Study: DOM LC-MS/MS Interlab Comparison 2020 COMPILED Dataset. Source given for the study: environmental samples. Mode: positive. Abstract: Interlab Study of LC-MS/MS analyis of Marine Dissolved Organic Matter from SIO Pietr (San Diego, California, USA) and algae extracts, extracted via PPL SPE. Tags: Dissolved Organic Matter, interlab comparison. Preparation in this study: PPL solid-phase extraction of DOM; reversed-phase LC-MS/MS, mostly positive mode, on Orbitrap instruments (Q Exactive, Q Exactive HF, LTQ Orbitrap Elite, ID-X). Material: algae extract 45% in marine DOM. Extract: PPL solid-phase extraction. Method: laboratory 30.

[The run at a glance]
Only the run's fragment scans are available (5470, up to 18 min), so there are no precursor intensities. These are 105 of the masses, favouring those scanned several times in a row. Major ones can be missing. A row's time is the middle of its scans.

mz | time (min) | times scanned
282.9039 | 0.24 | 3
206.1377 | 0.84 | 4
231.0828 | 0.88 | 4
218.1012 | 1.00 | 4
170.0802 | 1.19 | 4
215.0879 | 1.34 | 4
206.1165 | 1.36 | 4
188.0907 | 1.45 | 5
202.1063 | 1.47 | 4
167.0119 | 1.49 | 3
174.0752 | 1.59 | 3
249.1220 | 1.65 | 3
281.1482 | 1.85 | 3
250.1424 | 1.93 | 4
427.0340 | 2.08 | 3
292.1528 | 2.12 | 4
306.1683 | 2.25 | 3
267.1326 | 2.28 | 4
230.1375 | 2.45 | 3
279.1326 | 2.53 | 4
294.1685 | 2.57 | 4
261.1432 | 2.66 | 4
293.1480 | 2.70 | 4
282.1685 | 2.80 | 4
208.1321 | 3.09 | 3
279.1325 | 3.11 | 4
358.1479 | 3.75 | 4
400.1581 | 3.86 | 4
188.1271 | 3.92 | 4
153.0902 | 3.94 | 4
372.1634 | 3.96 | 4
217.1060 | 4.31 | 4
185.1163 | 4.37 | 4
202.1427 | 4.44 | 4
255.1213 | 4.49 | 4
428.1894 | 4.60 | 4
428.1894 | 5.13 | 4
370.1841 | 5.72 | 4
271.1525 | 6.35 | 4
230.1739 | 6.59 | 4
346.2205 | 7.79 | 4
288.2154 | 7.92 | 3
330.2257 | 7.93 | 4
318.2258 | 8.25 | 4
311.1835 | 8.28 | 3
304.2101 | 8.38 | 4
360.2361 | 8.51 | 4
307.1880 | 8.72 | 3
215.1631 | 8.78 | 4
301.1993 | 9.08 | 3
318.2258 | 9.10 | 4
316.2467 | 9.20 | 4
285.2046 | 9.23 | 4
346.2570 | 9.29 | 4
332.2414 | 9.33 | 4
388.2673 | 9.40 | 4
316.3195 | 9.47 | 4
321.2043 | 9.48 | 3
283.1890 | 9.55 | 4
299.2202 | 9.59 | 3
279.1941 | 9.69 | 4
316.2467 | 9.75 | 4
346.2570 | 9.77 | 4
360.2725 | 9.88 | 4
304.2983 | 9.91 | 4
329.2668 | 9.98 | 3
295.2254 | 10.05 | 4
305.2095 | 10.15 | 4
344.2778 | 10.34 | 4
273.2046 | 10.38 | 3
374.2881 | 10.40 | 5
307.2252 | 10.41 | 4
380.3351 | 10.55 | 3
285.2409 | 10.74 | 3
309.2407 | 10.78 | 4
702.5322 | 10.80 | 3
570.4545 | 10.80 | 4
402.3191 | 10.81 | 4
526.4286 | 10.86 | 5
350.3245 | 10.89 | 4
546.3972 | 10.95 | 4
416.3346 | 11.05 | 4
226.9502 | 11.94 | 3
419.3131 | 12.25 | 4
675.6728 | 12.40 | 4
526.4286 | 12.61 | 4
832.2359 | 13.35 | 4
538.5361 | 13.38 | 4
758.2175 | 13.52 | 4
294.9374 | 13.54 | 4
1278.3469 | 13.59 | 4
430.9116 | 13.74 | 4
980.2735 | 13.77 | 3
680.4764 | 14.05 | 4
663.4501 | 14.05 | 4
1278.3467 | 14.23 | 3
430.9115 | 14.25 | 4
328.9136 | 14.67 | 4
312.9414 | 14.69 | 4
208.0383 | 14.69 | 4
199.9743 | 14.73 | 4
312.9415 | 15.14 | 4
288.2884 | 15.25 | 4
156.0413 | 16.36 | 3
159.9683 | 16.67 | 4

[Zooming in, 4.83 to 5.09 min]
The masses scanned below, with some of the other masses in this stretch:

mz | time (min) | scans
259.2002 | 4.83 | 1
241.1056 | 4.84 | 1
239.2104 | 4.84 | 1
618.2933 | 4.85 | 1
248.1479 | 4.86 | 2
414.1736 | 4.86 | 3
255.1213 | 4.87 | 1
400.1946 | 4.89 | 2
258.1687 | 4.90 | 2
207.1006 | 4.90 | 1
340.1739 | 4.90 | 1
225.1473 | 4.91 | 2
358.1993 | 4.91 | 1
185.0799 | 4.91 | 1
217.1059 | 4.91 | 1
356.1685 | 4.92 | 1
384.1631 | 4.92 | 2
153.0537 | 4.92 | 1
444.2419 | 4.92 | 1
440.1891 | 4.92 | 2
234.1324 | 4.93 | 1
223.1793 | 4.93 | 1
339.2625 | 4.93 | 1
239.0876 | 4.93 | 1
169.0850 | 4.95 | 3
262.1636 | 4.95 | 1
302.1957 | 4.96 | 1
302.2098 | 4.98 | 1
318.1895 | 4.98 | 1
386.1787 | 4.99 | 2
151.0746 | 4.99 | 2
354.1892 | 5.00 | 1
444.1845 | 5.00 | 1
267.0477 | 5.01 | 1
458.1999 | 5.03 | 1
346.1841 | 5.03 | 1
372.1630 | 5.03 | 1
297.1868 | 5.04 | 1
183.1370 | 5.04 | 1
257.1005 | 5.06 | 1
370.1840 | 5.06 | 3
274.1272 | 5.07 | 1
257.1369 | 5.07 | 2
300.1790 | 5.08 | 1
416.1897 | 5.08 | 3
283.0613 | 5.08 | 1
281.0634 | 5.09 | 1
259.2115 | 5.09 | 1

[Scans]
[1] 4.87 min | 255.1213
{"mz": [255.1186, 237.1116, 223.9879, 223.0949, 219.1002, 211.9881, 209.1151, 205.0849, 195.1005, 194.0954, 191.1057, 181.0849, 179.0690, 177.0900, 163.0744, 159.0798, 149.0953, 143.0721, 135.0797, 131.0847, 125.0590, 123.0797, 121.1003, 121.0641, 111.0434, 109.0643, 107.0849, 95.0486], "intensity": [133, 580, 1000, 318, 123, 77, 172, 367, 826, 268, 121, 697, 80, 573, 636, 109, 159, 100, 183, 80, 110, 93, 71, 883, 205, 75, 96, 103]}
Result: C13H19O5+; most likely C13H18O5 as [M+H]+. No structure assigned. (p = 0.85).
Peaks:
- 95.0486 C6H7O+
- 107.0849 C8H11+
- 109.0643 C7H9O+
- 111.0434 C6H7O2+
- 121.0641 C8H9O+
- 121.1003 C9H13+
- 123.0797 C8H11O+
- 125.0590 C7H9O2+
- 131.0847 C10H11+
- 135.0797 C9H11O+
- 149.0953 C10H13O+
- 159.0798 C11H11O+
- 163.0744 C10H11O2+
- 177.0900 C11H13O2+
- 179.0690 C10H11O3+
- 181.0849 C10H13O3+
- 191.1057 C12H15O2+
- 195.1005 C11H15O3+
- 205.0849 C12H13O3+
- 209.1151 C12H17O3+
- 219.1002 C13H15O3+
- 223.0949 C12H15O4+
- 237.1116 C13H17O4+
- 255.1186 C13H19O5+ precursor

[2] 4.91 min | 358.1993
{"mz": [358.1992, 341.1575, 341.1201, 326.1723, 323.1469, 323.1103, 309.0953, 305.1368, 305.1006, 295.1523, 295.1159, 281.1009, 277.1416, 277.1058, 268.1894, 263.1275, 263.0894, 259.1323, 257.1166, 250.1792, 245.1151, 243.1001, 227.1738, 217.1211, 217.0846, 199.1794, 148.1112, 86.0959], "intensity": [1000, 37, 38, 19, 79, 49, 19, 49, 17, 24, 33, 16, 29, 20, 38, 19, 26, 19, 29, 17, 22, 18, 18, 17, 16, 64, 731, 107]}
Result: Ion formula probably C21H28NO4+. This scan alone may not settle the call. (p = 0.86).
Peaks:
- 86.0959 C5H12N+
- 148.1112 C10H14N+
- 277.1416 C16H21O4+
- 358.1992 C21H28NO4+ precursor

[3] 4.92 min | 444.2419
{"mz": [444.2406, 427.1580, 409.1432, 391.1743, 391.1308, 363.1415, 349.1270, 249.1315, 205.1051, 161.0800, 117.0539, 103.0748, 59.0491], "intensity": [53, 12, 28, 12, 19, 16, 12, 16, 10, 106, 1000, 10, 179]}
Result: C18H38NO11+; most likely C18H34O11 as [M+NH4]+. No structure assigned. (p = 0.91). Class: Carboxylic acids and derivatives. This scan alone may not settle the call.
Peaks:
- 59.0491 C3H7O+
- 117.0539 C5H9O3+
- 161.0800 C7H13O4+
- 444.2406 C18H38NO11+ precursor
Possible structures for C18H34O11 [M+NH4]+ (probability):
- COC(=O)COCCOCCOCCOCCOCCOCCOCC(=O)OC, p=42%
- O=C(O)CCOCCOCCOCCOCCOCCOCCOCCC(=O)O, p=4%
- none of these, p=54%

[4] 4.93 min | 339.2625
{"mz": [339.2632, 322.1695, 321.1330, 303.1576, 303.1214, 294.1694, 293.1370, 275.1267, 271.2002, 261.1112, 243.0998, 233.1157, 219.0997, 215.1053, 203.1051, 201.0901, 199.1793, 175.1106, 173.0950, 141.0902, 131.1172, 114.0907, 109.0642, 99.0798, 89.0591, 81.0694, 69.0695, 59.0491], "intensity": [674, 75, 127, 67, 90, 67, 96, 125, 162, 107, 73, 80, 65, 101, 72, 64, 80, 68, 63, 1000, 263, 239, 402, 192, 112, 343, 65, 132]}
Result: Ion formula probably C19H35N2O3+. (p = 0.72).
Peaks:
- 59.0491 C3H7O+
- 69.0695 C5H9+
- 81.0694 C6H9+
- 99.0798 C6H11O+
- 109.0642 C7H9O+
- 114.0907 C6H12NO+
- 131.1172 C6H15N2O+
- 141.0902 C8H13O2+
- 173.0950 C12H13O+
- 175.1106 C12H15O+
- 199.1793 C11H23N2O+
- 271.2002 C14H27N2O3+
- 339.2632 C19H35N2O3+ precursor

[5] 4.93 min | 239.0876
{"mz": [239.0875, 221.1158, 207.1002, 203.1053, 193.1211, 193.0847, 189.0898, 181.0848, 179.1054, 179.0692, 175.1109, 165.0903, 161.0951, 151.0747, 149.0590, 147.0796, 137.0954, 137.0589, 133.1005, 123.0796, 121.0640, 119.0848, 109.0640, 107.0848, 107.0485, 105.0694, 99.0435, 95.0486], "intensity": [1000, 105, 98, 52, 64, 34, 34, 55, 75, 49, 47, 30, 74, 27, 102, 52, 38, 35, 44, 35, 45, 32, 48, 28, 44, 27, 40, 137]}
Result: Ion formula probably C10H16NaO5+. (p = 0.67).
Peaks:
- 95.0486 C6H7O+
- 99.0435 C5H7O2+
- 105.0694 C8H9+
- 107.0485 C7H7O+
- 107.0848 C8H11+
- 109.0640 C7H9O+
- 119.0848 C9H11+
- 121.0640 C8H9O+
- 123.0796 C8H11O+
- 137.0589 C8H9O2+
- 137.0954 C9H13O+
- 147.0796 C10H11O+
- 149.0590 C9H9O2+
- 151.0747 C9H11O2+
- 165.0903 C10H13O2+
- 179.0692 C10H11O3+
- 181.0848 C10H13O3+
- 239.0875 C10H16NaO5+ precursor

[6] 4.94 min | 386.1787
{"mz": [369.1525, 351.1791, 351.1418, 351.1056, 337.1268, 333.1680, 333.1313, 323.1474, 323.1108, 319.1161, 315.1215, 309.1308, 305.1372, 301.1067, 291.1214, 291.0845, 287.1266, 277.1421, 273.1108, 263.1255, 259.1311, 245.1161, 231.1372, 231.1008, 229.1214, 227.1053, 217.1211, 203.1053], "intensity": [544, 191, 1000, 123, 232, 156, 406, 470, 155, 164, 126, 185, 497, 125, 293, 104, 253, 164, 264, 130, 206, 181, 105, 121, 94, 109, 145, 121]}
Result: C18H28NO8+; most likely C18H24O8 as [M+NH4]+. No structure assigned. (p = 0.97).
Peaks:
- 203.1053 C13H15O2+
- 217.1211 C14H17O2+
- 227.1053 C15H15O2+
- 229.1214 C15H17O2+
- 231.1372 C15H19O2+
- 245.1161 C15H17O3+
- 259.1311 C16H19O3+
- 263.1255 C15H19O4+
- 273.1108 C16H17O4+
- 277.1421 C16H21O4+
- 287.1266 C17H19O4+
- 291.0845 C15H15O6+
- 291.1214 C16H19O5+
- 305.1372 C17H21O5+
- 309.1308 C16H21O6+
- 315.1215 C18H19O5+
- 319.1161 C17H19O6+
- 323.1108 C16H19O7+
- 323.1474 C17H23O6+
- 333.1313 C18H21O6+
- 337.1268 C17H21O7+
- 351.1418 C18H23O7+
- 369.1525 C18H25O8+

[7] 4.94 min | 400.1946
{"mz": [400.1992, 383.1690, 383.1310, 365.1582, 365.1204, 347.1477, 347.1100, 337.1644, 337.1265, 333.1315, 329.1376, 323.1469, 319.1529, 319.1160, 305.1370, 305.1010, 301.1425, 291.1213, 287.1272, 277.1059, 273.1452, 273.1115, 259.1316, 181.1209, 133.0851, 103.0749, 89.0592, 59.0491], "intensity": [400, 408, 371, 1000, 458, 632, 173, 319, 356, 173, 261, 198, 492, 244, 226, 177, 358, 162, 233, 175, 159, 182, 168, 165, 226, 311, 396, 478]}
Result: C19H30NO8+; most likely C19H26O8 as [M+NH4]+. No structure assigned. (p = 0.94).
Peaks:
- 59.0491 C3H7O+
- 89.0592 C4H9O2+
- 103.0749 C5H11O2+
- 133.0851 C6H13O3+
- 181.1209 C11H17O2+
- 259.1316 C16H19O3+
- 273.1115 C16H17O4+
- 287.1272 C17H19O4+
- 291.1213 C16H19O5+
- 301.1425 C18H21O4+
- 305.1010 C16H17O6+
- 305.1370 C17H21O5+
- 319.1160 C17H19O6+
- 319.1529 C18H23O5+
- 323.1469 C17H23O6+
- 333.1315 C18H21O6+
- 337.1265 C17H21O7+
- 347.1477 C19H23O6+
- 365.1582 C19H25O7+
- 383.1690 C19H27O8+

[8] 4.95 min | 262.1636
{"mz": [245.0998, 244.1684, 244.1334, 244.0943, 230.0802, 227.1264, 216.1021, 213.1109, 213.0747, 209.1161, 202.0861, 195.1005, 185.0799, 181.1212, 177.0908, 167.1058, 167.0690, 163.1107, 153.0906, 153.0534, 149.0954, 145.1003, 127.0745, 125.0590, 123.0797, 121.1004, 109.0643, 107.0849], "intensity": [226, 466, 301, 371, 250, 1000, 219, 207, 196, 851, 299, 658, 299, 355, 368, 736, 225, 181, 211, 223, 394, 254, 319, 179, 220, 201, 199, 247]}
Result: C12H24NO5+; most likely C12H20O5 as [M+NH4]+. No structure assigned. (p = 0.92).
Peaks:
- 107.0849 C8H11+
- 109.0643 C7H9O+
- 121.1004 C9H13+
- 123.0797 C8H11O+
- 125.0590 C7H9O2+
- 127.0745 C7H11O2+
- 145.1003 C11H13+
- 149.0954 C10H13O+
- 153.0906 C9H13O2+
- 163.1107 C11H15O+
- 167.0690 C9H11O3+
- 167.1058 C10H15O2+
- 177.0908 C11H13O2+
- 181.1212 C11H17O2+
- 185.0799 C9H13O4+
- 195.1005 C11H15O3+
- 209.1161 C12H17O3+
- 213.1109 C11H17O4+
- 227.1264 C12H19O4+

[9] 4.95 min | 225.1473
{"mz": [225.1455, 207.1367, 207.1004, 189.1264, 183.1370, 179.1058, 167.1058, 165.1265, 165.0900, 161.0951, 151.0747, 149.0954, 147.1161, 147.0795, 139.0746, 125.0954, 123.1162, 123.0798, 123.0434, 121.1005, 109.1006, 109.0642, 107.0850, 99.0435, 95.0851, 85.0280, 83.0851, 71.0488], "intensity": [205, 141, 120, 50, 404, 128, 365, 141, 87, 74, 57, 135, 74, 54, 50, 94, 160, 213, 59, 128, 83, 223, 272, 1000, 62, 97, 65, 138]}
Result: The ion is C13H21O3+. (p = 1.00).
Peaks:
- 71.0488 C4H7O+
- 83.0851 C6H11+
- 85.0280 C4H5O2+
- 95.0851 C7H11+
- 99.0435 C5H7O2+
- 107.0850 C8H11+
- 109.0642 C7H9O+
- 109.1006 C8H13+
- 121.1005 C9H13+
- 123.0434 C7H7O2+
- 123.0798 C8H11O+
- 123.1162 C9H15+
- 125.0954 C8H13O+
- 139.0746 C8H11O2+
- 147.0795 C10H11O+
- 147.1161 C11H15+
- 149.0954 C10H13O+
- 151.0747 C9H11O2+
- 161.0951 C11H13O+
- 165.0900 C10H13O2+
- 165.1265 C11H17O+
- 167.1058 C10H15O2+
- 179.1058 C11H15O2+
- 183.1370 C11H19O2+
- 189.1264 C13H17O+
- 207.1367 C13H19O2+
- 225.1455 C13H21O3+ precursor

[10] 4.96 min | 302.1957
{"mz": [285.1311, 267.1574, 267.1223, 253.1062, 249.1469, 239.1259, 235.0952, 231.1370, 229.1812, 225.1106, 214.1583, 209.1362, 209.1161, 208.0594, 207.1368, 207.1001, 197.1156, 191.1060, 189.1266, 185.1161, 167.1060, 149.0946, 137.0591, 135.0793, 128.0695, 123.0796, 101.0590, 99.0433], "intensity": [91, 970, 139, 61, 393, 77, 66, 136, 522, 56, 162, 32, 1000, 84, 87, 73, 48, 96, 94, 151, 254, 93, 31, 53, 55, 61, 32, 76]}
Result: C15H28NO5+; most likely C15H24O5 as [M+NH4]+. No structure assigned. (p = 0.92).
Peaks:
- 99.0433 C5H7O2+
- 123.0796 C8H11O+
- 135.0793 C9H11O+
- 149.0946 C10H13O+
- 167.1060 C10H15O2+
- 185.1161 C10H17O3+
- 189.1266 C13H17O+
- 191.1060 C12H15O2+
- 197.1156 C11H17O3+
- 207.1001 C12H15O3+
- 207.1368 C13H19O2+
- 209.1161 C12H17O3+
- 225.1106 C12H17O4+
- 231.1370 C15H19O2+
- 239.1259 C13H19O4+
- 249.1469 C15H21O3+
- 267.1574 C15H23O4+

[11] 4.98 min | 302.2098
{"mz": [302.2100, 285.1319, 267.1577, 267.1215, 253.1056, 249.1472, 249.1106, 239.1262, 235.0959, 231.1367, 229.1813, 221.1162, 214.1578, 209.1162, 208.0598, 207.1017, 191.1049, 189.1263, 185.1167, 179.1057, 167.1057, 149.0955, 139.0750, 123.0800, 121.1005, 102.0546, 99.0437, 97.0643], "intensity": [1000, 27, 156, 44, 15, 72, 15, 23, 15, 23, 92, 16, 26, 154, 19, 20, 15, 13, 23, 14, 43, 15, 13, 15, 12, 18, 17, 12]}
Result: Ion formula probably C19H28NO2+. This scan alone may not settle the call.

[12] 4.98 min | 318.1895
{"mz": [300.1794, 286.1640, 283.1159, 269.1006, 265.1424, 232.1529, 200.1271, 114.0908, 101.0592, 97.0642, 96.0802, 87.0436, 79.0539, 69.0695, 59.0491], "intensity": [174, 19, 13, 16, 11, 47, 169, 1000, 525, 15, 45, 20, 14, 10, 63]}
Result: C15H28NO6+; most likely C15H27NO6 as [M+H]+. No structure assigned. (p = 0.99). Class: Fatty Acyls.
Peaks:
- 59.0491 C3H7O+
- 96.0802 C6H10N+
- 101.0592 C5H9O2+
- 114.0908 C6H12NO+
- 200.1271 C10H18NO3+
- 232.1529 C11H22NO4+
- 300.1794 C15H26NO5+

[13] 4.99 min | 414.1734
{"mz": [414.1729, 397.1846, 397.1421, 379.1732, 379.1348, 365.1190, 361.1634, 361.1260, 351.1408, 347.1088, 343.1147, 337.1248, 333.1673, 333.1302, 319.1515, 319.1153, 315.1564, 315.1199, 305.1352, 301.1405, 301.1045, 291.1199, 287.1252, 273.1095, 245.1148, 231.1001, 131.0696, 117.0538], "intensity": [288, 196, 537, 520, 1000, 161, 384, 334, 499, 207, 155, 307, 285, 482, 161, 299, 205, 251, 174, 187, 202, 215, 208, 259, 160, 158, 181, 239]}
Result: C19H28NO9+; most likely C19H24O9 as [M+NH4]+. No structure assigned.

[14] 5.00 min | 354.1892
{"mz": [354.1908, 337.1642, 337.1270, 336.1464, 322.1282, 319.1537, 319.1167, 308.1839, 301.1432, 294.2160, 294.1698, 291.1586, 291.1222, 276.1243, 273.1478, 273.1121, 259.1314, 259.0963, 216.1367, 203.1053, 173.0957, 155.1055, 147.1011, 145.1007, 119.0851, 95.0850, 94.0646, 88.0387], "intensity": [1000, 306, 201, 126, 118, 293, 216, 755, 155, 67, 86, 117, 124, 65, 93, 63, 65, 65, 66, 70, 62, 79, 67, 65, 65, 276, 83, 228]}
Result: C18H28NO6+; most likely C18H27NO6 as [M+H]+. No structure assigned.

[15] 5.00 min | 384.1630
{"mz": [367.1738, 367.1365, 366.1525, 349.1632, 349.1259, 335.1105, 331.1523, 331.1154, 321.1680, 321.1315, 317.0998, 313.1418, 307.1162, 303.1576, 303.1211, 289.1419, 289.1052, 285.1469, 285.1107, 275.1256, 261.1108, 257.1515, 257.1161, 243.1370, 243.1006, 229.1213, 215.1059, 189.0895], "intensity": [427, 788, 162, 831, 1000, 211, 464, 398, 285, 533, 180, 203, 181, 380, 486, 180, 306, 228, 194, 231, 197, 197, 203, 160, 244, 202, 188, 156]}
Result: C18H26NO8+; most likely C18H22O8 as [M+NH4]+. No structure assigned. (p = 0.97).
Peaks:
- 189.0895 C12H13O2+
- 215.1059 C14H15O2+
- 229.1213 C15H17O2+
- 243.1006 C15H15O3+
- 243.1370 C16H19O2+
- 257.1161 C16H17O3+
- 257.1515 C17H21O2+
- 261.1108 C15H17O4+
- 275.1256 C16H19O4+
- 285.1107 C17H17O4+
- 289.1052 C16H17O5+
- 289.1419 C17H21O4+
- 303.1211 C17H19O5+
- 307.1162 C16H19O6+
- 317.0998 C17H17O6+
- 321.1315 C17H21O6+
- 331.1154 C18H19O6+
- 335.1105 C17H19O7+
- 349.1259 C18H21O7+
- 366.1525 C18H24NO7+
- 367.1365 C18H23O8+

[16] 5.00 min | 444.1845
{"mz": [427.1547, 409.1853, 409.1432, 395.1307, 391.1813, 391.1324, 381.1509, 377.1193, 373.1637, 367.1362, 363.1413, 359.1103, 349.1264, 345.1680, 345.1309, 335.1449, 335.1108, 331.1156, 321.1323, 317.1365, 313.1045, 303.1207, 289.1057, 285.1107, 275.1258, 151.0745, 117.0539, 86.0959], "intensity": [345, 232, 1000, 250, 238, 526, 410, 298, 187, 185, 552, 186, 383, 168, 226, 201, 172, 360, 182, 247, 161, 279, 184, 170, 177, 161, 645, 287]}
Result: The ion is C20H30NO10+. (p = 1.00).
Peaks:
- 117.0539 C5H9O3+
- 151.0745 C9H11O2+
- 275.1258 C16H19O4+
- 285.1107 C17H17O4+
- 303.1207 C17H19O5+
- 313.1045 C18H17O5+
- 317.1365 C18H21O5+
- 321.1323 C17H21O6+
- 331.1156 C18H19O6+
- 335.1108 C17H19O7+
- 345.1309 C19H21O6+
- 349.1264 C18H21O7+
- 359.1103 C19H19O7+
- 363.1413 C19H23O7+
- 367.1362 C18H23O8+
- 391.1813 C17H29NO9+•
- 395.1307 C19H23O9+

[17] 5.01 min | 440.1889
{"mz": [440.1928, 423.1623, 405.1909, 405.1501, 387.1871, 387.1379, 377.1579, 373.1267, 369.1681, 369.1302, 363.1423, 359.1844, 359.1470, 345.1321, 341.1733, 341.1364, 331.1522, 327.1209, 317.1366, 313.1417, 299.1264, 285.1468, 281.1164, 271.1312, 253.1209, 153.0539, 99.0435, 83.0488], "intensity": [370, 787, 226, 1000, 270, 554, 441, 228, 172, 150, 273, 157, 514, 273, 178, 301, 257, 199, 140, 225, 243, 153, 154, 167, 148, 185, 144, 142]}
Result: The ion is C21H30NO9+. (p = 0.99).
Peaks:
- 83.0488 C5H7O+
- 99.0435 C5H7O2+
- 153.0539 C8H9O3+
- 271.1312 C17H19O3+
- 281.1164 C18H17O3+
- 285.1468 C18H21O3+
- 299.1264 C18H19O4+
- 313.1417 C19H21O4+
- 317.1366 C18H21O5+
- 327.1209 C19H19O5+
- 331.1522 C19H23O5+
- 341.1364 C20H21O5+
- 345.1321 C19H21O6+
- 359.1470 C20H23O6+
- 363.1423 C19H23O7+
- 369.1302 C21H21O6+
- 373.1267 C20H21O7+
- 377.1579 C20H25O7+
- 387.1871 C18H29NO8+•
- 423.1623 C21H27O9+
- 440.1928 C21H30NO9+ precursor

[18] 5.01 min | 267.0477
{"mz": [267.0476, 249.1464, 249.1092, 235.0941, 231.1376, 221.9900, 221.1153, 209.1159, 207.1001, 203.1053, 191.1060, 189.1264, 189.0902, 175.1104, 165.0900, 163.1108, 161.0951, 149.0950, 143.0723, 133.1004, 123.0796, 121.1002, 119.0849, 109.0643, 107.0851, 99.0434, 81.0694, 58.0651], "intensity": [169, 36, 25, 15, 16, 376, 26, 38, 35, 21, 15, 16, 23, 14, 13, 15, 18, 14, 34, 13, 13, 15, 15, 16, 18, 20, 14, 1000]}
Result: [M+H]+ of C12H15BrN2; a weak lead is 5-Bromo-DMT, CN(C)CCc1c[nH]c2ccc(Br)cc12 or something close to it. (p = 0.51). Class: Indoles and derivatives.
Peaks:
- 58.0651 C3H8N+
- 221.9900 C10H9BrN+
- 267.0476 C12H16BrN2+ precursor
Possible structures for C12H15BrN2 [M+H]+ (probability):
- 5-Bromo-DMT, CN(C)CCc1c[nH]c2ccc(Br)cc12, p=31%
- 2-(6-bromo-1H-indol-3-yl)-N,N-dimethylethanamine, CN(C)CCc1c[nH]c2cc(Br)ccc12, p=5%
- none of these, p=64%

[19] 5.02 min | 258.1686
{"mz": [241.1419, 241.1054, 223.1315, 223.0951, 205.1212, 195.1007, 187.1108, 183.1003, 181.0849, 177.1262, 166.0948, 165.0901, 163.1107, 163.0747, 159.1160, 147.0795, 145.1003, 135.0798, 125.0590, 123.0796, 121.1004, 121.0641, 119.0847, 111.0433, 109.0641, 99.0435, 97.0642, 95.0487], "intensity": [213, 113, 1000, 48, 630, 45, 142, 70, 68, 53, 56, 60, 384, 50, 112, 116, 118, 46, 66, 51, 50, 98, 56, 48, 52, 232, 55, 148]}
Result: The ion is C13H24NO4+. (p = 1.00).
Peaks:
- 95.0487 C6H7O+
- 97.0642 C6H9O+
- 99.0435 C5H7O2+
- 109.0641 C7H9O+
- 111.0433 C6H7O2+
- 119.0847 C9H11+
- 121.0641 C8H9O+
- 121.1004 C9H13+
- 123.0796 C8H11O+
- 125.0590 C7H9O2+
- 135.0798 C9H11O+
- 145.1003 C11H13+
- 147.0795 C10H11O+
- 159.1160 C12H15+
- 163.0747 C10H11O2+
- 163.1107 C11H15O+
- 165.0901 C10H13O2+
- 177.1262 C12H17O+
- 181.0849 C10H13O3+
- 183.1003 C10H15O3+
- 187.1108 C13H15O+
- 195.1007 C11H15O3+
- 205.1212 C13H17O2+
- 223.1315 C13H19O3+
- 241.1419 C13H21O4+

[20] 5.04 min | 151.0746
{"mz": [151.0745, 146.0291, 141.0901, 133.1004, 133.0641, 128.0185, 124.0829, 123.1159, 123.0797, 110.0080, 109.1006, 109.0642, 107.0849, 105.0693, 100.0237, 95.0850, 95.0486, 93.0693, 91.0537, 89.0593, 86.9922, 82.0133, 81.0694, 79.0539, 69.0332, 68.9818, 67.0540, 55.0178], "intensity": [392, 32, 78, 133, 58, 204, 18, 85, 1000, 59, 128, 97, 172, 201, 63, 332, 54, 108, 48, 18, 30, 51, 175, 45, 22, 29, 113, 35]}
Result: The ion is C9H11O2+. (p = 1.00).
Peaks:
- 67.0540 C5H7+
- 79.0539 C6H7+
- 81.0694 C6H9+
- 91.0537 C7H7+
- 93.0693 C7H9+
- 95.0486 C6H7O+
- 95.0850 C7H11+
- 105.0693 C8H9+
- 107.0849 C8H11+
- 109.0642 C7H9O+
- 123.0797 C8H11O+
- 133.0641 C9H9O+
- 151.0745 C9H11O2+ precursor

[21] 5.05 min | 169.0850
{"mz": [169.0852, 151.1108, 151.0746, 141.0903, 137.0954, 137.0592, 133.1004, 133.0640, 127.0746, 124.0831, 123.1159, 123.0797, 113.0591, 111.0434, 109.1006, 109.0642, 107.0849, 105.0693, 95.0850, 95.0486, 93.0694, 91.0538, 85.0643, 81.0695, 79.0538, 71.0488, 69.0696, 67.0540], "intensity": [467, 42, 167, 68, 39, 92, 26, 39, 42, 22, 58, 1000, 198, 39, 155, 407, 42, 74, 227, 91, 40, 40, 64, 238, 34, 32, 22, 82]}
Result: The ion is C9H13O3+. (p = 1.00).
Peaks:
- 67.0540 C5H7+
- 81.0695 C6H9+
- 85.0643 C5H9O+
- 95.0486 C6H7O+
- 95.0850 C7H11+
- 105.0693 C8H9+
- 107.0849 C8H11+
- 109.0642 C7H9O+
- 113.0591 C6H9O2+
- 123.0797 C8H11O+
- 127.0746 C7H11O2+
- 137.0592 C8H9O2+
- 141.0903 C8H13O2+
- 151.0746 C9H11O2+
- 169.0852 C9H13O3+ precursor

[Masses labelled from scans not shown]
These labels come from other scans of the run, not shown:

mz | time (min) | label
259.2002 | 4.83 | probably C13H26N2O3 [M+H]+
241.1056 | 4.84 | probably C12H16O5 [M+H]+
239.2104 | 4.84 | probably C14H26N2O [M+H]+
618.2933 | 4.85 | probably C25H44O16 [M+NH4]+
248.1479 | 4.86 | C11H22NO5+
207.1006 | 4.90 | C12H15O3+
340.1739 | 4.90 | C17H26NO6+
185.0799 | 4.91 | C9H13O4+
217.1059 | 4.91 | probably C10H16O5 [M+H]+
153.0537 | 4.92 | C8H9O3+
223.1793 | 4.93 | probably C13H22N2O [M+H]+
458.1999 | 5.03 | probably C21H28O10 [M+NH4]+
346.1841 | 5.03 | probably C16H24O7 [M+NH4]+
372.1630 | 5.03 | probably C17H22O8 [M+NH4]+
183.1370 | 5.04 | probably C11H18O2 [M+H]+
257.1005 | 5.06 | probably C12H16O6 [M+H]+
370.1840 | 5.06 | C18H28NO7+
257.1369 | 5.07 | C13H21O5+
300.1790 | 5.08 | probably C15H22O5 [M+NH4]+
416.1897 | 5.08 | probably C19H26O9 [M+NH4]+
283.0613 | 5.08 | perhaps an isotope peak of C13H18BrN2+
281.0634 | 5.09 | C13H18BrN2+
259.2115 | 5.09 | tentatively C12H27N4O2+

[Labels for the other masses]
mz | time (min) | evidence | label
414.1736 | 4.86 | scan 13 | probably C19H24O9 [M+NH4]+
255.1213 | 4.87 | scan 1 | probably C13H18O5 [M+H]+
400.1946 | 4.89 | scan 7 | probably C19H26O8 [M+NH4]+
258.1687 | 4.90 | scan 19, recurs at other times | C13H24NO4+ (perhaps background, or a peak's tail)
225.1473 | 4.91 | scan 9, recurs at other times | C13H21O3+ (perhaps background, or a peak's tail)
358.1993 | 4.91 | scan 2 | tentatively C21H28NO4+
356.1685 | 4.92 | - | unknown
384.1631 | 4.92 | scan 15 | probably C18H22O8 [M+NH4]+
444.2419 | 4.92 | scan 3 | probably C18H34O11 [M+NH4]+
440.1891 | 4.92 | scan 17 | C21H30NO9+
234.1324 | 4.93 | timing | probably [M+NH4]+ of the molecule that gives 217.1059 (C10H16O5)
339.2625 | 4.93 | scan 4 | tentatively C19H35N2O3+
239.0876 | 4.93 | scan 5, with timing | probably [M+Na]+ of the molecule that gives 217.1059 (C10H16O5)
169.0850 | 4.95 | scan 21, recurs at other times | C9H13O3+ (perhaps background, or a peak's tail)
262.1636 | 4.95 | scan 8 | probably C12H20O5 [M+NH4]+
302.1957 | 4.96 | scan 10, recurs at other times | probably C15H24O5 [M+NH4]+ (perhaps background, or a peak's tail)
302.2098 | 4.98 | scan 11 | tentatively C19H28NO2+
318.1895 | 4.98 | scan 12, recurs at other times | probably C15H27NO6 [M+H]+ (perhaps background, or a peak's tail)
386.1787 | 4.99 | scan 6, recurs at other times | probably C18H24O8 [M+NH4]+ (perhaps background, or a peak's tail)
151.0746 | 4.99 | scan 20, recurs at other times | C9H11O2+ (perhaps background, or a peak's tail)
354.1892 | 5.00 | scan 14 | probably C18H27NO6 [M+H]+
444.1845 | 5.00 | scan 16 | C20H30NO10+
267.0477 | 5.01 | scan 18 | tentatively 5-Bromo-DMT or an isomer, C12H15BrN2 [M+H]+
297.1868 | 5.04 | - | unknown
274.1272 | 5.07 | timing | probably [M+NH4]+ of the molecule that gives 257.1005 (C12H16O6)

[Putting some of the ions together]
- At 4.91 min, 3 masses probably come from one molecule, C10H16O5: 217.1059 [M+H]+, 239.0876 [M+Na]+ and 234.1324 [M+NH4]+.
- At 5.06 min, 2 masses probably come from one molecule, C12H16O6: 257.1005 [M+H]+ and 274.1272 [M+NH4]+.